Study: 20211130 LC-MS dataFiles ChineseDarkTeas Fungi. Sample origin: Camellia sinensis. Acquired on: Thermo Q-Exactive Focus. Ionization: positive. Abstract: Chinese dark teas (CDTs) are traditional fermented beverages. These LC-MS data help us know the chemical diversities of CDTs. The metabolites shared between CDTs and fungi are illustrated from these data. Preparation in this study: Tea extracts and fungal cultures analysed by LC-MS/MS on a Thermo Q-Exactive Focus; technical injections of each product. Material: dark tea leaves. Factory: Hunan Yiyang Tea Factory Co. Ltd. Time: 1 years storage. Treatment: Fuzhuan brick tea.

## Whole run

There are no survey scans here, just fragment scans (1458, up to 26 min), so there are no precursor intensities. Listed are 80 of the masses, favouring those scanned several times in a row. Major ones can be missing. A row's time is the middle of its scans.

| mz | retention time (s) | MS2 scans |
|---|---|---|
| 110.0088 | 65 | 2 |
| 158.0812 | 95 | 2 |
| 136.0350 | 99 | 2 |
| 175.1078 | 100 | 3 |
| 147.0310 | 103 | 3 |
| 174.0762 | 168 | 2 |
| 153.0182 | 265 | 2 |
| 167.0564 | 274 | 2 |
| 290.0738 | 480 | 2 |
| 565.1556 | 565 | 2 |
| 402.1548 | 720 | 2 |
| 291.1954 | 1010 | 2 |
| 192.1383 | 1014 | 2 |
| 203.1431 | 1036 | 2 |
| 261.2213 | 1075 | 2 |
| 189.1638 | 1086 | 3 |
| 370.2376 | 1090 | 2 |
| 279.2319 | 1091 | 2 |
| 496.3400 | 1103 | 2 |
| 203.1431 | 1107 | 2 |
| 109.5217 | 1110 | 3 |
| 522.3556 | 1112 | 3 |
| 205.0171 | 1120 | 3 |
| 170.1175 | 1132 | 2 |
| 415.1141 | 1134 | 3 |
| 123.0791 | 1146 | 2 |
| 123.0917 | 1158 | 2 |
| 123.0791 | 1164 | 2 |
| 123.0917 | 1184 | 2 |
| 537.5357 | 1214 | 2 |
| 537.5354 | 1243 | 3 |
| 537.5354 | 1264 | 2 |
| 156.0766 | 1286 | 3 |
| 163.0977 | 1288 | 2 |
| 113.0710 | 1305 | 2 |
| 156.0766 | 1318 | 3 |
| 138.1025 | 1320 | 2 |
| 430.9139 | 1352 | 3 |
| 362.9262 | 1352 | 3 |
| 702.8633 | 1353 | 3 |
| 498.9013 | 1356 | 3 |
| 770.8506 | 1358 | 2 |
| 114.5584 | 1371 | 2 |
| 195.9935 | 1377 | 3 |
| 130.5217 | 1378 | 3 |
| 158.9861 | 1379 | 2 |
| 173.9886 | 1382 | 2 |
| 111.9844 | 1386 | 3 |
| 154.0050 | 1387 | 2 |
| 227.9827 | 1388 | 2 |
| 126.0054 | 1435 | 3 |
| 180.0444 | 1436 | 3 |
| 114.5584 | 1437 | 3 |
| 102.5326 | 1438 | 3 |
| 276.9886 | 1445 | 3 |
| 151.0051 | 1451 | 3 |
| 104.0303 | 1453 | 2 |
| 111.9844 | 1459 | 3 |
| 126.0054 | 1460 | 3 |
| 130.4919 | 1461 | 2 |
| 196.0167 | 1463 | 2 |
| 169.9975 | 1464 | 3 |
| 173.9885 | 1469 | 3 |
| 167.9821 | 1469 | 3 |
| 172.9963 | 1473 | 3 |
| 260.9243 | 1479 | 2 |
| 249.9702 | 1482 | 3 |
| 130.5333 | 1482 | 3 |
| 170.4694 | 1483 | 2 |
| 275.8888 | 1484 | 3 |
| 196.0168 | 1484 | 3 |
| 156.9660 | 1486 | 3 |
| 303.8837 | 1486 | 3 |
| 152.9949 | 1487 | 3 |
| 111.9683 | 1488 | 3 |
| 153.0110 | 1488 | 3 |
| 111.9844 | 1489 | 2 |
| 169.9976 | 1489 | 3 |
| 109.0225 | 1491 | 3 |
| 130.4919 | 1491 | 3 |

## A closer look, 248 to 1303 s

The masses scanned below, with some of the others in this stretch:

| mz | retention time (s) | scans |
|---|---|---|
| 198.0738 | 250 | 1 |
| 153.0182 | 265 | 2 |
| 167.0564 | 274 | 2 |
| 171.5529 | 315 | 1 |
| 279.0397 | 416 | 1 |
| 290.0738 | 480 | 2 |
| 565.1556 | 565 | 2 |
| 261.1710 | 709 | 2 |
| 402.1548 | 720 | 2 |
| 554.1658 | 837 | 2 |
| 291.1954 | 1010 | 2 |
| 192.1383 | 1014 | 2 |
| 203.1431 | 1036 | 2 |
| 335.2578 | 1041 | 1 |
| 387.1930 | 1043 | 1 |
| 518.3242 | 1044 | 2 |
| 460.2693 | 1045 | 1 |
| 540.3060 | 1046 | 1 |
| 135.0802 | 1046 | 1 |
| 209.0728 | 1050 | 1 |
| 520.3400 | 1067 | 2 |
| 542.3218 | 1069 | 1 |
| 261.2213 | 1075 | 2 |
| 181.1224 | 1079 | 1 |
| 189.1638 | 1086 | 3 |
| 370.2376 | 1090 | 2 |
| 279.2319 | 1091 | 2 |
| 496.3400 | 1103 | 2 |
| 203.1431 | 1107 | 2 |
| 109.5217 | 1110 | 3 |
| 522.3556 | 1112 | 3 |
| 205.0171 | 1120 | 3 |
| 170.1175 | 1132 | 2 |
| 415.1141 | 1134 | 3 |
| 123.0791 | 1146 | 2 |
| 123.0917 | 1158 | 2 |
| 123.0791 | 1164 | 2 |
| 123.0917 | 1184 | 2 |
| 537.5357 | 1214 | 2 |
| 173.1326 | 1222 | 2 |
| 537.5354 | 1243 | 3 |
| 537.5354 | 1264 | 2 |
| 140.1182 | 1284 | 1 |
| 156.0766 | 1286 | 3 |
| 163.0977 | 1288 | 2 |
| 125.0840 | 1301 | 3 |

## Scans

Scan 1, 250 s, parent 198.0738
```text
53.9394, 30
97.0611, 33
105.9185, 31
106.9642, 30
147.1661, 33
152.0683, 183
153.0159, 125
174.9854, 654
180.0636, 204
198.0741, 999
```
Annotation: C7H13NNaO4+; most likely C7H13NO4 as [M+Na]+. No structure assigned.

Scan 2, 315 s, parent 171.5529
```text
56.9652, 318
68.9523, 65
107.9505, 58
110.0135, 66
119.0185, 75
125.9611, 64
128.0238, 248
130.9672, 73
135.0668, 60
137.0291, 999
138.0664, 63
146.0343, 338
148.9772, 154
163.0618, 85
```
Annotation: No confident match or formula.

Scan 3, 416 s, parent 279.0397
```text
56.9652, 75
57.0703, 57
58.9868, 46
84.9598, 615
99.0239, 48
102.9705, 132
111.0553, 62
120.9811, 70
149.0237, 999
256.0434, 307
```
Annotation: Small ions: 111.0553 C5H7N2O+, 57.0703 C4H9+.

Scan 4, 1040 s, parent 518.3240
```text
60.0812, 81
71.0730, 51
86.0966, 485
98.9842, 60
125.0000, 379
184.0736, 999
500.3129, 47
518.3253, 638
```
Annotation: lysophosphatidylcholine; LPC 18:3; C26H48NO7P; [M+H]+.
Annotated peaks: 60.0812 C3H10N+; 86.0966 C5H12N+; 98.9842 H4O4P+; 125.0000 C2H6O4P+; 184.0736 C5H15NO4P+; 500.3129 C26H47NO6P+ (loss of H2O); 518.3253 precursor

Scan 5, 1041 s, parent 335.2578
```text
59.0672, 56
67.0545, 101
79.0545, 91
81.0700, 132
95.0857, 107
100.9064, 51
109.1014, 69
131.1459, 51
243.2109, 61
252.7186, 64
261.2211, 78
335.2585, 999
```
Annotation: A weak lead: MG 18:3, C21H36O4, [M+H-H2O]+.
Annotated peaks: 67.0545 C5H7+; 79.0545 C6H7+; 81.0700 C6H9+; 95.0857 C7H11+; 109.1014 C8H13+; 243.2109 C18H27+ (loss of C3H8O3); 261.2211 C18H29O+ (loss of C3H6O2); 335.2585 precursor

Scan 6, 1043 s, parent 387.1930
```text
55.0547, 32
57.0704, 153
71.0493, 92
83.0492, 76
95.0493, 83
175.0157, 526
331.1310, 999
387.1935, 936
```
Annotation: Tentative formulas, best first: C24H28NaO3+, score 0.21. Losses from the precursor: C4H8 to 331.1310. Small ions: 95.0493 C6H7O+, 83.0492 C5H7O+, 71.0493 C4H7O+, 57.0704 C4H9+.

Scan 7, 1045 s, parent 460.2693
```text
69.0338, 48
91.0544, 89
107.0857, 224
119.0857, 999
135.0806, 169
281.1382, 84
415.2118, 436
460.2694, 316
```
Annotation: Ion formula probably C26H38NO6+. A better scan would help confirm this.
Annotated peaks: 69.0338 C4H5O+; 91.0544 C7H7+; 107.0857 C8H11+; 119.0857 C9H11+; 135.0806 C9H11O+; 281.1382 C15H21O5+; 415.2118 C24H31O6+ (loss of C2H7N); 460.2694 precursor

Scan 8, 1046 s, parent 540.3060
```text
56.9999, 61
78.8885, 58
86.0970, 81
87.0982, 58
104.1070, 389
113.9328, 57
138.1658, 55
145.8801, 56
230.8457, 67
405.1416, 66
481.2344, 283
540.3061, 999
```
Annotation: Comes out with scan 4, and together they fit one molecule, C26H48NO7P, as [M+H]+ there and [M+Na]+ here. A weak lead: LPC 18:3, C26H48NO7P, [M+Na]+. A better scan would help confirm this.
Annotated peaks: 86.0970 C5H12N+; 104.1070 C5H14NO+; 481.2344 C23H39NaO7P+ (loss of C3H9N); 540.3061 precursor

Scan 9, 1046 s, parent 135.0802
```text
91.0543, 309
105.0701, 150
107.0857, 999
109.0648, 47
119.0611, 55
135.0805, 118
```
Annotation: C9H11O+; most likely C9H10O as [M+H]+. No structure assigned. Likely class: Benzene and substituted derivatives.
Structure candidates for C9H10O [M+H]+, most likely first: 3,4-Dimethylbenzaldehyde, Cc1ccc(C=O)cc1C 0.15; 2,4-Dimethylbenzaldehyde, Cc1ccc(C=O)c(C)c1 0.07; 3,5-Dimethylbenzaldehyde, Cc1cc(C)cc(C=O)c1 0.04; other 0.74
Annotated peaks: 91.0543 C7H7+ (loss of C2H4O); 105.0701 C8H9+ (loss of CH2O); 107.0857 C8H11+ (loss of CO); 109.0648 C7H9O+ (loss of C2H2); 135.0805 precursor

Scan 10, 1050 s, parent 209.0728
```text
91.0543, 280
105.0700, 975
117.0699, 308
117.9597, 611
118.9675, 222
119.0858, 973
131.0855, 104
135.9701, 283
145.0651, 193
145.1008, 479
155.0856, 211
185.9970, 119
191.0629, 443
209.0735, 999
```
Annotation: Ion formula probably C12H14ClO+.
Annotated peaks: 91.0543 C7H7+; 105.0700 C8H9+; 117.0699 C9H9+ (loss of C3H5ClO); 119.0858 C9H11+ (loss of C3H3ClO); 131.0855 C10H11+ (loss of C2H3ClO); 145.0651 C10H9O+ (loss of C2H5Cl); 145.1008 C11H13+ (loss of CHClO); 155.0856 C12H11+; 191.0629 C12H12Cl+ (loss of H2O); 209.0735 precursor

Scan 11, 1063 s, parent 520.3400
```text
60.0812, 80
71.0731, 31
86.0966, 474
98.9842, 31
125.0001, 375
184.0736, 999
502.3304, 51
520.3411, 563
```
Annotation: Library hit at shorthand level: LPC 18:2 | C26H50NO7P | [M+H]+. (lysophosphatidylcholine).
Annotated peaks: 86.0966 C5H12N+; 98.9842 H4O4P+; 125.0001 C2H6O4P+; 184.0736 C5H15NO4P+; 502.3304 C26H49NO6P+ (loss of H2O); 520.3411 precursor

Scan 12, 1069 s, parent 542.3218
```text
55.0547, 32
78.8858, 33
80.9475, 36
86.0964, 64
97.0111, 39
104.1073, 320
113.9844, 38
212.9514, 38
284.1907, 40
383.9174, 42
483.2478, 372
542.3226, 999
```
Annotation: Comes out with scan 11, and together they fit one molecule, C26H50NO7P, as [M+H]+ there and [M+Na]+ here. That would make the ion C26H50NNaO7P+.
Annotated peaks: 55.0547 C4H7+; 86.0964 C5H12N+; 104.1073 C5H14NO+; 483.2478 C23H41NaO7P+ (loss of C3H9N); 542.3226 precursor

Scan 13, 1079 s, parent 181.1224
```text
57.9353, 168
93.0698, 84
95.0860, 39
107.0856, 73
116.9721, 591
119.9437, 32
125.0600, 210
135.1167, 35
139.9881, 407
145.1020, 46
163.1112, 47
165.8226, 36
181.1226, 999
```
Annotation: Composition C11H17O2+; not identified further. A better scan would help confirm this.

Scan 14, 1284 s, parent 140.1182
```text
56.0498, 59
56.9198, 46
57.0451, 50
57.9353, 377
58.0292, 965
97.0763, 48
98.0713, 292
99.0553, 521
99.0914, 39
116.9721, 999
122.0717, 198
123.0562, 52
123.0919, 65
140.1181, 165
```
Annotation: Ion formula probably C7H14N3+. Another ion of the same compound would help confirm this. Some main peaks are unassigned, so the spectrum may be mixed.

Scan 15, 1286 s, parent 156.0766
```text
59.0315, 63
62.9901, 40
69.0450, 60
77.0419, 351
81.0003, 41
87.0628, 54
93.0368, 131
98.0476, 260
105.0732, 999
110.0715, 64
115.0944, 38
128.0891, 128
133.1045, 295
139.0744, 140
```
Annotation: Ion formula probably C6H10N3O2+. A better scan would help confirm this. Some main peaks are unassigned, so the spectrum may be mixed.

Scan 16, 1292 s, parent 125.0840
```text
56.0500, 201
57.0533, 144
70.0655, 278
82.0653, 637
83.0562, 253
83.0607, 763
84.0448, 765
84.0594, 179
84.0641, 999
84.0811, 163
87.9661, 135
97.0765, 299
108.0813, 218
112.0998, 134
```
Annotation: Small ions: 108.0813 C7H10N+, 97.0765 C5H9N2+, 84.0811 C5H10N+, 84.0448 C4H6NO+, 83.0607 C4H7N2+, 82.0653 C5H8N+, 70.0655 C4H8N+, 56.0500 C3H6N+. Commonly read as 84.0811 (lysine or pipecolate immonium), 84.0448 (glutamate or glutamine fragment), 70.0655 (proline immonium), though other structures fit.

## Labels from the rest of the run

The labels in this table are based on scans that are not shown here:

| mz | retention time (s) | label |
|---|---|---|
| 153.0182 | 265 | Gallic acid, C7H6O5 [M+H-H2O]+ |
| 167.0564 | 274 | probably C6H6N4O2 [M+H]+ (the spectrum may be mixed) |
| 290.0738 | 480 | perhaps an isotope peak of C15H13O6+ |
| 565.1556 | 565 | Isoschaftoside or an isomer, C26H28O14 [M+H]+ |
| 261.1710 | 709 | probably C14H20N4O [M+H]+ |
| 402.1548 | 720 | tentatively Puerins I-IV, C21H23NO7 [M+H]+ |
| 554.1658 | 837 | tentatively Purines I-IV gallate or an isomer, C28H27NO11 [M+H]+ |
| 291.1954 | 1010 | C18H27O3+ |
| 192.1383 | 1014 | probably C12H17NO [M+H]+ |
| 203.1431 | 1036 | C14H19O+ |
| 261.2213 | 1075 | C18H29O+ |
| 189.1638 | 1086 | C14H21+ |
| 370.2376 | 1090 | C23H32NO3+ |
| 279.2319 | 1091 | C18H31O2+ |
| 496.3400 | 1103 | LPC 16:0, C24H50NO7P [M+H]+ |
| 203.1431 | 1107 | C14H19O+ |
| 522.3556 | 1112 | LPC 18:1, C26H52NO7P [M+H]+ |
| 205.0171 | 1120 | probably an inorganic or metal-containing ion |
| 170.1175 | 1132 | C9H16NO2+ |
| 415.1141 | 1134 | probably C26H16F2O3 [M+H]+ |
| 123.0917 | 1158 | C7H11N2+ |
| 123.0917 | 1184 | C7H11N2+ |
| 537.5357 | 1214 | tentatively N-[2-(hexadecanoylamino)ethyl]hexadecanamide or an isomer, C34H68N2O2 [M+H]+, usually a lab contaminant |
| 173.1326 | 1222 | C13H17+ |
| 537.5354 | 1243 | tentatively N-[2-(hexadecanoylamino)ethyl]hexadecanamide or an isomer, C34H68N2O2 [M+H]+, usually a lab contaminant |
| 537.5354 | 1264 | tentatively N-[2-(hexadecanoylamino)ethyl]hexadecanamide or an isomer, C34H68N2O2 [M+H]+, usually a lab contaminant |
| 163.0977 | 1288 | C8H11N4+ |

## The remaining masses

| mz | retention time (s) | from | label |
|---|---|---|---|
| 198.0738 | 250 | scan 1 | probably C7H13NO4 [M+Na]+ |
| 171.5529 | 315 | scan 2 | not assigned |
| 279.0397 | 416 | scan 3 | not assigned |
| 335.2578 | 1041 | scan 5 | tentatively MG 18:3, C21H36O4 [M+H-H2O]+ |
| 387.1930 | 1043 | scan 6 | not assigned |
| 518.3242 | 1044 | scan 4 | LPC 18:3, C26H48NO7P [M+H]+ |
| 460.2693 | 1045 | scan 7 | tentatively C26H38NO6+ |
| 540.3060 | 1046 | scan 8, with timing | probably [M+Na]+ of the molecule that gives 518.3242 (LPC 18:3) |
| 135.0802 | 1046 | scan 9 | probably C9H10O [M+H]+ |
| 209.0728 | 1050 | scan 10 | tentatively C12H14ClO+ |
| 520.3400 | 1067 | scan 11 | putatively LPC 18:2, C26H50NO7P [M+H]+ |
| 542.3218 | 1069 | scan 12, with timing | probably [M+Na]+ of the molecule that gives 520.3400 (putatively LPC 18:2) |
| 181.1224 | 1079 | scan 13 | probably C11H17O2+ |
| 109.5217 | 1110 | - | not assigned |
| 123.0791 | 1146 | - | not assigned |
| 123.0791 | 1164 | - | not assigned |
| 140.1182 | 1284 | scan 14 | tentatively C7H14N3+ (the spectrum may be mixed) |
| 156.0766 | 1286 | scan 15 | tentatively C6H10N3O2+ (the spectrum may be mixed) |
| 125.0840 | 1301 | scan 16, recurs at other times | not assigned (perhaps background, or a peak's tail) |

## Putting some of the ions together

- At 1044 s, 2 masses probably come from one molecule, LPC 18:3 (C26H48NO7P): 518.3242 [M+H]+ and 540.3060 [M+Na]+.
- At 1067 s, 2 masses probably come from one molecule, putatively LPC 18:2 (C26H50NO7P): 520.3400 [M+H]+ and 542.3218 [M+Na]+.